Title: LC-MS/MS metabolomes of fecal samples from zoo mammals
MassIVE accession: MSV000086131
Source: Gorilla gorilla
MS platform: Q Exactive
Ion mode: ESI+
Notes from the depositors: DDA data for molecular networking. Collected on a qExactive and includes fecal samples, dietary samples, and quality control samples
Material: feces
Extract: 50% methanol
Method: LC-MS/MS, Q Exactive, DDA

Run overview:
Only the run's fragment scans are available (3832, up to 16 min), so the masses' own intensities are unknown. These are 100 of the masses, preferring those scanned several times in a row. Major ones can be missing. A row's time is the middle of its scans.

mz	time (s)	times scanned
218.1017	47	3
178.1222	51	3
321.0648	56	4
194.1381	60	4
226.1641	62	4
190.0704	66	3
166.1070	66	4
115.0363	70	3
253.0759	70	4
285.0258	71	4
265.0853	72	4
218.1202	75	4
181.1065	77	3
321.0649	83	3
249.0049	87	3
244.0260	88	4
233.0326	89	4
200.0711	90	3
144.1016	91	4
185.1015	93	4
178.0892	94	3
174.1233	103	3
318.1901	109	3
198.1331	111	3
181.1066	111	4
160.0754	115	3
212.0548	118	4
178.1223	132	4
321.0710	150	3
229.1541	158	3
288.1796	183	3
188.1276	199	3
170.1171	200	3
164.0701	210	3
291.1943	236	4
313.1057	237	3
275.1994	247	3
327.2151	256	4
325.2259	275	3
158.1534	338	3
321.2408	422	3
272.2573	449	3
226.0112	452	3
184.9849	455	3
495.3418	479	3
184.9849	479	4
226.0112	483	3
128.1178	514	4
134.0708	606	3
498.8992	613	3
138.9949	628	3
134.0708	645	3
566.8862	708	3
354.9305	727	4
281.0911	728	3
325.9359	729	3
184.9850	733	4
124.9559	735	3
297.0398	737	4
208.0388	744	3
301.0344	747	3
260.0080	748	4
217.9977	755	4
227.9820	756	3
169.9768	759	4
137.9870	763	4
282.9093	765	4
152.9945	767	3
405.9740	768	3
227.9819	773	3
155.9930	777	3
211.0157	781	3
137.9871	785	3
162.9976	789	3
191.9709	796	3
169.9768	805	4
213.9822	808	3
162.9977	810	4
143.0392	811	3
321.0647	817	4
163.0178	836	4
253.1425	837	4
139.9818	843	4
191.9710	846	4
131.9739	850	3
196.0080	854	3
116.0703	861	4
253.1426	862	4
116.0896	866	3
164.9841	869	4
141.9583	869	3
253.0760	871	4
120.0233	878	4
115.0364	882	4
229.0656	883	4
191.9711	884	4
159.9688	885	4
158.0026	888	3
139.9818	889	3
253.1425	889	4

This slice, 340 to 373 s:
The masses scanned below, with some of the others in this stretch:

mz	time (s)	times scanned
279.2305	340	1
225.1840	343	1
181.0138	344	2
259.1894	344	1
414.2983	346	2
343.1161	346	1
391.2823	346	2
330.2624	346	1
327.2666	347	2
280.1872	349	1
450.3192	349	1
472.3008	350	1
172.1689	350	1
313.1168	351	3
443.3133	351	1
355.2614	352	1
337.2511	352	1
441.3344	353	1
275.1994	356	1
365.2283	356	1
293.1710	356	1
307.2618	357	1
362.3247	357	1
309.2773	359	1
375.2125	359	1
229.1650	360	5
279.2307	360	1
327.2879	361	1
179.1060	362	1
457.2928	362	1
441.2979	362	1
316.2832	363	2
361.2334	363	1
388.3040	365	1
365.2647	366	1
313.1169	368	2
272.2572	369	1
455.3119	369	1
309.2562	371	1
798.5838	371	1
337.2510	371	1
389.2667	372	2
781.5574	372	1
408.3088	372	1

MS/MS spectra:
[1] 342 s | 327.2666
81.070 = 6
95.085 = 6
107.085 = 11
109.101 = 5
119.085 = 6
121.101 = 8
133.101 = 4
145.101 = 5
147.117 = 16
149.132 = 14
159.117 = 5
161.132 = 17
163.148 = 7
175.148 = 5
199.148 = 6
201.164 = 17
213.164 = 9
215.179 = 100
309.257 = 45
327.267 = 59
Ion formula C23H35O+; adduct and structure open. (p = 1.00). Class: Steroids and steroid derivatives.
Peak assignments: 327.267: precursor; 309.257: C23H33+ loss of H2O; 215.179: C16H23+; 213.164: C16H21+; 201.164: C15H21+; 199.148: C15H19+; 175.148: C13H19+; 163.148: C12H19+; 161.132: C12H17+; 159.117: C12H15+; 149.132: C11H17+; 147.117: C11H15+; 145.101: C11H13+; 133.101: C10H13+; 121.101: C9H13+; 119.085: C9H11+; 109.101: C8H13+; 107.085: C8H11+; 95.085: C7H11+; 81.070: C6H9+

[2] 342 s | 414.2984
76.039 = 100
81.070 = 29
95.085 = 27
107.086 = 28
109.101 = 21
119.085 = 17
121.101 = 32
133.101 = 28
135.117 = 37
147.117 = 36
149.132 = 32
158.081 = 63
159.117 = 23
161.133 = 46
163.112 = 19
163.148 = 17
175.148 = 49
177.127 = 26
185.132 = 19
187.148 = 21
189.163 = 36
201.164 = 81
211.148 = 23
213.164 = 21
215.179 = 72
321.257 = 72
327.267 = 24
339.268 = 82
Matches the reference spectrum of Glycoursodeoxycholic acid. Formula C26H43NO5, ion [M+H-2H2O]+, structure CC(CCC(=O)NCC(=O)O)C1CCC2C3C(O)CC4CC(O)CCC4(C)C3CCC12C.
Peak assignments: 339.268: C24H35O+ loss of C2H5NO2; 321.257: C24H33+ loss of C2H7NO3; 215.179: C16H23+; 213.164: C16H21+; 211.148: C16H19+; 201.164: C15H21+; 189.163: C14H21+; 187.148: C14H19+; 185.132: C14H17+; 177.127: C12H17O+; 175.148: C13H19+; 163.148: C12H19+; 163.112: C11H15O+; 161.133: C12H17+; 159.117: C12H15+; 158.081: C7H12NO3+ (*C(C)CCC(=O)NCC(=O)O); 149.132: C11H17+; 147.117: C11H15+; 135.117: C10H15+; 133.101: C10H13+; 121.101: C9H13+; 119.085: C9H11+; 109.101: C8H13+; 107.086: C8H11+; 95.085: C7H11+; 81.070: C6H9+; 76.039: C2H6NO2+

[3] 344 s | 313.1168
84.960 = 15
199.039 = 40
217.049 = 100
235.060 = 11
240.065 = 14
Formula only (level 4): C17H16N2O4, [M+H]+.
Peak assignments: 240.065: C14H10NO3+ loss of C3H7NO; 217.049: C12H9O4+ loss of C5H8N2; 199.039: C12H7O3+

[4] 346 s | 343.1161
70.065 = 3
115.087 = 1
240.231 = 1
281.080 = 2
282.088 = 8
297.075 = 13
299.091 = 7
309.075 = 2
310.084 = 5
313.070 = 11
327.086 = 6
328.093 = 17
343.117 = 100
zapotin, C19H18O6, [M+H]+, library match (level 2). SMILES c1(-c2c(OC)cccc2OC)cc(=O)c2c(OC)c(OC)ccc2o1 The spectrum does not separate it from 7,3',4',5'-tetramethoxyflavone (COc1ccc2c(=O)cc(-c3cc(OC)c(OC)c(OC)c3)oc2c1).
Peak assignments: 343.117: precursor; 328.093: C18H16O6+•; 327.086: C18H15O6+ loss of CH4; 313.070: C17H13O6+ loss of C2H6; 310.084: C18H14O5+•; 309.075: C18H13O5+; 299.091: C17H15O5+ loss of C2H4O; 297.075: C17H13O5+ loss of C2H6O; 282.088: C17H14O4+•; 281.080: C17H13O4+ loss of C2H6O2

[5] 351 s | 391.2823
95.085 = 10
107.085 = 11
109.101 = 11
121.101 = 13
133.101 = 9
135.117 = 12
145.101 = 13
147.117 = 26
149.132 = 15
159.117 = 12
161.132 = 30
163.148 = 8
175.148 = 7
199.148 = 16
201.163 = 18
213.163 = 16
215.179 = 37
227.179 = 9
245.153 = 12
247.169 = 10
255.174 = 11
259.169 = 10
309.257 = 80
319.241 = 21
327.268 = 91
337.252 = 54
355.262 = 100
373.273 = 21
C24H38O4, seen as [M+H]+. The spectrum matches 12-Ketolithocholic acid, CC(CCC(=O)O)C1CCC2C3CCC4CC(O)CCC4(C)C3CC(=O)C12C (MSI level 2).
Peak assignments: 373.273: C24H37O3+ loss of H2O; 355.262: C24H35O2+ loss of 2 H2O; 337.252: C24H33O+ loss of 3 H2O; 327.268: C23H35O+ loss of CH2O2 + H2O; 319.241: C24H31+; 309.257: C23H33+; 259.169: C17H23O2+; 247.169: C16H23O2+; 245.153: C16H21O2+; 227.179: C17H23+; 215.179: C16H23+; 213.163: C16H21+; 201.163: C15H21+; 199.148: C15H19+; 175.148: C13H19+; 163.148: C12H19+; 161.132: C12H17+; 159.117: C12H15+; 149.132: C11H17+; 147.117: C11H15+; 145.101: C11H13+; 135.117: C10H15+; 133.101: C10H13+; 121.101: C9H13+; 109.101: C8H13+; 107.085: C8H11+; 95.085: C7H11+

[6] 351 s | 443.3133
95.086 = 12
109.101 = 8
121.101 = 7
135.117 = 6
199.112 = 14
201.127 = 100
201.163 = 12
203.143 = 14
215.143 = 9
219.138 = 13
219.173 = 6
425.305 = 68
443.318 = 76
Ion formula C28H43O4+; adduct and structure open. (p = 0.99).
Peak assignments: 443.318: precursor; 425.305: C28H41O3+ loss of H2O; 219.173: C15H23O+; 219.138: C14H19O2+; 215.143: C15H19O+; 203.143: C14H19O+; 201.163: C15H21+; 201.127: C14H17O+; 199.112: C14H15O+; 135.117: C10H15+; 121.101: C9H13+; 109.101: C8H13+; 95.086: C7H11+

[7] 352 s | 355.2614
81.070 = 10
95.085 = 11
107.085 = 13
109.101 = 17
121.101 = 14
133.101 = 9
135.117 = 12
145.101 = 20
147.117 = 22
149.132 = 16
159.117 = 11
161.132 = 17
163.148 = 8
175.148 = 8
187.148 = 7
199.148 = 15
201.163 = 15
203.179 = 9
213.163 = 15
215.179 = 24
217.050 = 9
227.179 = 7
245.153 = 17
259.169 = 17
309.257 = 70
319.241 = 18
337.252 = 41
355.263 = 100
Ion formula C24H35O2+; adduct and structure open. Possibly formed in the source. (p = 1.00).
Peak assignments: 355.263: precursor; 337.252: C24H33O+ loss of H2O; 319.241: C24H31+ loss of 2 H2O; 309.257: C23H33+ loss of CH2O2; 259.169: C17H23O2+ loss of C7H12; 245.153: C16H21O2+; 227.179: C17H23+; 215.179: C16H23+; 213.163: C16H21+; 203.179: C15H23+; 201.163: C15H21+; 199.148: C15H19+; 187.148: C14H19+; 175.148: C13H19+; 163.148: C12H19+; 161.132: C12H17+; 159.117: C12H15+; 149.132: C11H17+; 147.117: C11H15+; 145.101: C11H13+; 135.117: C10H15+; 133.101: C10H13+; 121.101: C9H13+; 109.101: C8H13+; 107.085: C8H11+; 95.085: C7H11+; 81.070: C6H9+

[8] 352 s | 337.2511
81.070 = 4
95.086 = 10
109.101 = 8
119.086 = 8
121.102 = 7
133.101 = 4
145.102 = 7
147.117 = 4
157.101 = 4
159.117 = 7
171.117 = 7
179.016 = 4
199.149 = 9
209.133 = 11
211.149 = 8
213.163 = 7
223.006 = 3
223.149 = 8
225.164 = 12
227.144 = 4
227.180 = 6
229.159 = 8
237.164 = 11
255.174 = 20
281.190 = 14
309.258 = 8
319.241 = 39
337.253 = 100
Ion formula C24H33O+; adduct and structure open. (p = 0.90).
Peak assignments: 337.253: precursor; 319.241: C24H31+ loss of H2O; 309.258: C23H33+ loss of CO; 281.190: C20H25O+ loss of C4H8; 255.174: C18H23O+ loss of C6H10; 237.164: C18H21+; 229.159: C16H21O+; 227.180: C17H23+; 227.144: C16H19O+; 225.164: C17H21+; 223.149: C17H19+; 213.163: C16H21+; 211.149: C16H19+; 209.133: C16H17+; 171.117: C13H15+; 159.117: C12H15+; 157.101: C12H13+; 147.117: C11H15+; 145.102: C11H13+; 133.101: C10H13+; 121.102: C9H13+; 119.086: C9H11+; 109.101: C8H13+; 95.086: C7H11+; 81.070: C6H9+

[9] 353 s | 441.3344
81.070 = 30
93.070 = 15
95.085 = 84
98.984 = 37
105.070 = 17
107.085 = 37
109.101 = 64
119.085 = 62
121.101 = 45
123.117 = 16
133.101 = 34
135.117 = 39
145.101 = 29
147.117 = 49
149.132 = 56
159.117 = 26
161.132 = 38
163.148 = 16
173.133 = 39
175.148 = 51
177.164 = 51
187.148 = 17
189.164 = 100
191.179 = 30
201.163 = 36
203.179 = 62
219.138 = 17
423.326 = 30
Ion formula C29H45O3+; adduct and structure open. (p = 1.00).
Peak assignments: 423.326: C29H43O2+ loss of H2O; 219.138: C14H19O2+; 203.179: C15H23+; 201.163: C15H21+; 191.179: C14H23+; 189.164: C14H21+; 187.148: C14H19+; 177.164: C13H21+; 175.148: C13H19+; 173.133: C13H17+; 163.148: C12H19+; 161.132: C12H17+; 159.117: C12H15+; 149.132: C11H17+; 147.117: C11H15+; 145.101: C11H13+; 135.117: C10H15+; 133.101: C10H13+; 123.117: C9H15+; 121.101: C9H13+; 119.085: C9H11+; 109.101: C8H13+; 107.085: C8H11+; 105.070: C8H9+; 95.085: C7H11+; 93.070: C7H9+; 81.070: C6H9+

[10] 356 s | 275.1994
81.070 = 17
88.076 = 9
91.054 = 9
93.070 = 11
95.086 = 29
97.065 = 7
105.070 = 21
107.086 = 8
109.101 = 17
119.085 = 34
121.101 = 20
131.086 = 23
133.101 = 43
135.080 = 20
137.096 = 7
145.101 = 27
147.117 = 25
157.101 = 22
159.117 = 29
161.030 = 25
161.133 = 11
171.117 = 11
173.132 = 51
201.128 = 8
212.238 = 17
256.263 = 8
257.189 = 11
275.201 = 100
Ion formula C18H27O2+; adduct and structure open. (p = 1.00).
Peak assignments: 275.201: precursor; 257.189: C18H25O+ loss of H2O; 201.128: C14H17O+ loss of C4H10O; 173.132: C13H17+; 171.117: C13H15+; 161.133: C12H17+; 159.117: C12H15+; 157.101: C12H13+; 147.117: C11H15+; 145.101: C11H13+; 137.096: C9H13O+; 135.080: C9H11O+; 133.101: C10H13+; 131.086: C10H11+; 121.101: C9H13+; 119.085: C9H11+; 109.101: C8H13+; 107.086: C8H11+; 105.070: C8H9+; 97.065: C6H9O+; 95.086: C7H11+; 93.070: C7H9+; 91.054: C7H7+; 81.070: C6H9+

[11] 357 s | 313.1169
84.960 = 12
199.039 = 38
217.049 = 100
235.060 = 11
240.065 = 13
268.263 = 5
Level 4: C17H16N2O4 | [M+H]+.
Peak assignments: 240.065: C14H10NO3+ loss of C3H7NO; 217.049: C12H9O4+ loss of C5H8N2; 199.039: C12H7O3+

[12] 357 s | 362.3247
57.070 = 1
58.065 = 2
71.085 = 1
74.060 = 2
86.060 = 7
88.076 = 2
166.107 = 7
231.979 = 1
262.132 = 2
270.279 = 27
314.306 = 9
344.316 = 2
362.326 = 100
Ion formula C20H44NO4+; adduct and structure open. (p = 0.97).
Peak assignments: 362.326: precursor; 344.316: C20H42NO3+ loss of H2O; 314.306: C19H40NO2+ loss of CH4O2; 270.279: C17H36NO+ loss of C3H8O3; 166.107: C6H16NO4+; 88.076: C4H10NO+; 86.060: C4H8NO+; 74.060: C3H8NO+; 71.085: C5H11+; 58.065: C3H8N+; 57.070: C4H9+

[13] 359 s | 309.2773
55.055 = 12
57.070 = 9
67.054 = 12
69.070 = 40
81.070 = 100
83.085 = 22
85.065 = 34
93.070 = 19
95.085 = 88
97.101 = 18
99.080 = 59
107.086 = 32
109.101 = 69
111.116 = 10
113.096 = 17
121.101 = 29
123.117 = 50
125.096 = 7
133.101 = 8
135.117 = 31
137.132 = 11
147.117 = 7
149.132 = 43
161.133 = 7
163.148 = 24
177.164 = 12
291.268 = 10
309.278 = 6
Ion formula C20H37O2+; adduct and structure open. (p = 1.00).
Peak assignments: 309.278: precursor; 291.268: C20H35O+ loss of H2O; 177.164: C13H21+; 163.148: C12H19+; 161.133: C12H17+; 149.132: C11H17+; 147.117: C11H15+; 137.132: C10H17+; 135.117: C10H15+; 133.101: C10H13+; 125.096: C8H13O+; 123.117: C9H15+; 121.101: C9H13+; 113.096: C7H13O+; 111.116: C8H15+; 109.101: C8H13+; 107.086: C8H11+; 99.080: C6H11O+; 97.101: C7H13+; 95.085: C7H11+; 93.070: C7H9+; 85.065: C5H9O+; 83.085: C6H11+; 81.070: C6H9+; 69.070: C5H9+; 67.054: C5H7+; 57.070: C4H9+; 55.055: C4H7+

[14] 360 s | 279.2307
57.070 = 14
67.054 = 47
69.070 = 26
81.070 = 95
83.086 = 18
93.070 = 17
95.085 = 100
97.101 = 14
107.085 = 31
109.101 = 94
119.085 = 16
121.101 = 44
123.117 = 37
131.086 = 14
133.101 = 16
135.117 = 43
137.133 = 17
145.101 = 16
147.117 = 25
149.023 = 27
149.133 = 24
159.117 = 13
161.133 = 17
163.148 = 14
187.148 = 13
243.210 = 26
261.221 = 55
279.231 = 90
Ion formula C18H31O2+; adduct and structure open. (p = 1.00).
Peak assignments: 279.231: precursor; 261.221: C18H29O+ loss of H2O; 243.210: C18H27+ loss of 2 H2O; 163.148: C12H19+; 161.133: C12H17+; 149.133: C11H17+; 147.117: C11H15+; 145.101: C11H13+; 137.133: C10H17+; 135.117: C10H15+; 133.101: C10H13+; 131.086: C10H11+; 123.117: C9H15+; 121.101: C9H13+; 119.085: C9H11+; 109.101: C8H13+; 107.085: C8H11+; 97.101: C7H13+; 95.085: C7H11+; 93.070: C7H9+; 83.086: C6H11+; 81.070: C6H9+; 69.070: C5H9+; 67.054: C5H7+; 57.070: C4H9+

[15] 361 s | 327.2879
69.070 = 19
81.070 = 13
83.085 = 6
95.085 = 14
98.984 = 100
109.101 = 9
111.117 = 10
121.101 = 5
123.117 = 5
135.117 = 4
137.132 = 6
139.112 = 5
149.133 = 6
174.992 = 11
Likely formula C20H38O3 ([M+H]+, ion C20H39O3+). Much of the strong signal is not assigned to this ion.

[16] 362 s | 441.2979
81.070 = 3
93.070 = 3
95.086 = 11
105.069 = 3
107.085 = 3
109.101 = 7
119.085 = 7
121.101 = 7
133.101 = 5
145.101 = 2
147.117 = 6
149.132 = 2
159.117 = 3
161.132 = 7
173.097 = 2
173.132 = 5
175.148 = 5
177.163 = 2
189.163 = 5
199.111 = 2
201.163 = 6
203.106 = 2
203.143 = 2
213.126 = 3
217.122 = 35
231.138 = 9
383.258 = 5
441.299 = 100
Ion formula probably C28H41O4+. (p = 0.69).
Peak assignments: 441.299: precursor; 383.258: C25H35O3+ loss of C3H6O; 231.138: C15H19O2+; 217.122: C14H17O2+; 203.143: C14H19O+; 203.106: C13H15O2+; 201.163: C15H21+; 199.111: C14H15O+; 189.163: C14H21+; 177.163: C13H21+; 175.148: C13H19+; 173.132: C13H17+; 173.097: C12H13O+; 161.132: C12H17+; 159.117: C12H15+; 149.132: C11H17+; 147.117: C11H15+; 145.101: C11H13+; 133.101: C10H13+; 121.101: C9H13+; 119.085: C9H11+; 109.101: C8H13+; 107.085: C8H11+; 105.069: C8H9+; 95.086: C7H11+; 93.070: C7H9+; 81.070: C6H9+

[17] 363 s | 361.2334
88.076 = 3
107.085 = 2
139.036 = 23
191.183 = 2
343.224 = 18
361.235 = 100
Ion formula C20H34NaO4+; adduct and structure open. (p = 0.94).
Peak assignments: 361.235: precursor; 343.224: C20H32NaO3+ loss of H2O; 139.036: C5H8NaO3+; 107.085: C8H11+

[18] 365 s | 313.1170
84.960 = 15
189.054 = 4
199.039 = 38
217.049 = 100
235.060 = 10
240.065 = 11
Level 4: C17H16N2O4 | [M+H]+.
Peak assignments: 240.065: C14H10NO3+ loss of C3H7NO; 217.049: C12H9O4+ loss of C5H8N2; 199.039: C12H7O3+; 189.054: C11H9O3+

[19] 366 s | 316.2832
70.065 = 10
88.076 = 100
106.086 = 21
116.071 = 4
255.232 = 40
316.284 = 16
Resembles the [M+H]+ spectrum of Lauryl diethanolamide (CCCCCCCCCCCC(=O)N(CCO)CCO, m/z 288.2533); the precursor differs by +C2H4. (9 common, 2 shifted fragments) Ion C18H38NO3+, neutral C18H37NO3. Reads as C2H4 more (chain two carbons longer, or two methyls). Treat the relationship as a lead only.
Peak assignments: 316.284: precursor; 255.232: C16H31O2+ loss of C2H7NO; 106.086: C4H12NO2+; 88.076: C4H10NO+; 70.065: C4H8N+

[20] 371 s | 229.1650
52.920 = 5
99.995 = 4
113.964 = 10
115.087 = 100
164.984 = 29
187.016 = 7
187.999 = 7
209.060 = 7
Ion formula C10H21N4O2+; adduct and structure open. (p = 0.99).
Peak assignments: 115.087: C5H11N2O+

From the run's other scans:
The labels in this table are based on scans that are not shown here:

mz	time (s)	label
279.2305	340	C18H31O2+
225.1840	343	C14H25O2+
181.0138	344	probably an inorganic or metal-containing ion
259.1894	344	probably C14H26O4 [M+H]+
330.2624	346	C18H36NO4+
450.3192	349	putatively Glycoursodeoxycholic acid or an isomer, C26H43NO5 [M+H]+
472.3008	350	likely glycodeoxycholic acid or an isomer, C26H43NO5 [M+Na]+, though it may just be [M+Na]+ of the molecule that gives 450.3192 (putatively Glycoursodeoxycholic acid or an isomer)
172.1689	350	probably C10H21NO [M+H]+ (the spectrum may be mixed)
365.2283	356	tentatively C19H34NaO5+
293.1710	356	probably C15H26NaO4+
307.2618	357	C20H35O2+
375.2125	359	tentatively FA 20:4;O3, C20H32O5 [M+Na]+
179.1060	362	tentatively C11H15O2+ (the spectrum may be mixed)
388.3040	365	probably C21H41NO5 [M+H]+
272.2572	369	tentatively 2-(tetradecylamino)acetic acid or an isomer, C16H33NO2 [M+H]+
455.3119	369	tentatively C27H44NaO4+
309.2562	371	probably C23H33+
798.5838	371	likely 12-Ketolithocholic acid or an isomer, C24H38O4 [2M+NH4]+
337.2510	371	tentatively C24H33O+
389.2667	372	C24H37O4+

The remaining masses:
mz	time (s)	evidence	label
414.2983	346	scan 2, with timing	probably [M+H-2H2O]+ of the molecule that gives 450.3192 (putatively Glycoursodeoxycholic acid or an isomer)
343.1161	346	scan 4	putatively zapotin or an isomer, C19H18O6 [M+H]+
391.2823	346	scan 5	putatively 12-Ketolithocholic acid, C24H38O4 [M+H]+
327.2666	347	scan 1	C23H35O+
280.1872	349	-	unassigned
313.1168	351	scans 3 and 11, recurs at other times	probably C17H16N2O4 [M+H]+ (perhaps background, or a peak's tail)
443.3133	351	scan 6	C28H43O4+
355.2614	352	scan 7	C24H35O2+
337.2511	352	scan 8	C24H33O+
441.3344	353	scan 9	C29H45O3+
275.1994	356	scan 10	C18H27O2+
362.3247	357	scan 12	C20H44NO4+
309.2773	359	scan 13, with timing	probably [M+H-H2O]+ of the molecule that gives 327.2879 (C20H38O3)
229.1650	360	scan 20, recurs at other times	C10H21N4O2+ (perhaps background, or a peak's tail)
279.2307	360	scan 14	C18H31O2+
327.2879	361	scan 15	probably C20H38O3 [M+H]+ (the spectrum may be mixed)
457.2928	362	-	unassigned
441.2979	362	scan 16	tentatively C28H41O4+
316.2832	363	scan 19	probably C18H37NO3 [M+H]+
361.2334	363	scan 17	C20H34NaO4+
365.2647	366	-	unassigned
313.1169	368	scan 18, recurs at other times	probably C17H16N2O4 [M+H]+ (perhaps background, or a peak's tail)
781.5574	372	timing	probably [2M+H]+ of the molecule that gives 798.5838 (likely 12-Ketolithocholic acid or an isomer)
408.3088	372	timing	probably [M+NH4]+ of the molecule that gives 798.5838 (likely 12-Ketolithocholic acid or an isomer)

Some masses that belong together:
- At 349 s, 2 masses probably come from one molecule, putatively Glycoursodeoxycholic acid or an isomer (C26H43NO5): 450.3192 [M+H]+ and 414.2983 [M+H-2H2O]+.
- At 361 s, 2 masses probably come from one molecule, C20H38O3: 327.2879 [M+H]+ and 309.2773 [M+H-H2O]+.
- At 371 s, 3 masses probably come from one molecule, likely 12-Ketolithocholic acid or an isomer (C24H38O4): 798.5838 [2M+NH4]+, 408.3088 [M+NH4]+ and 781.5574 [2M+H]+.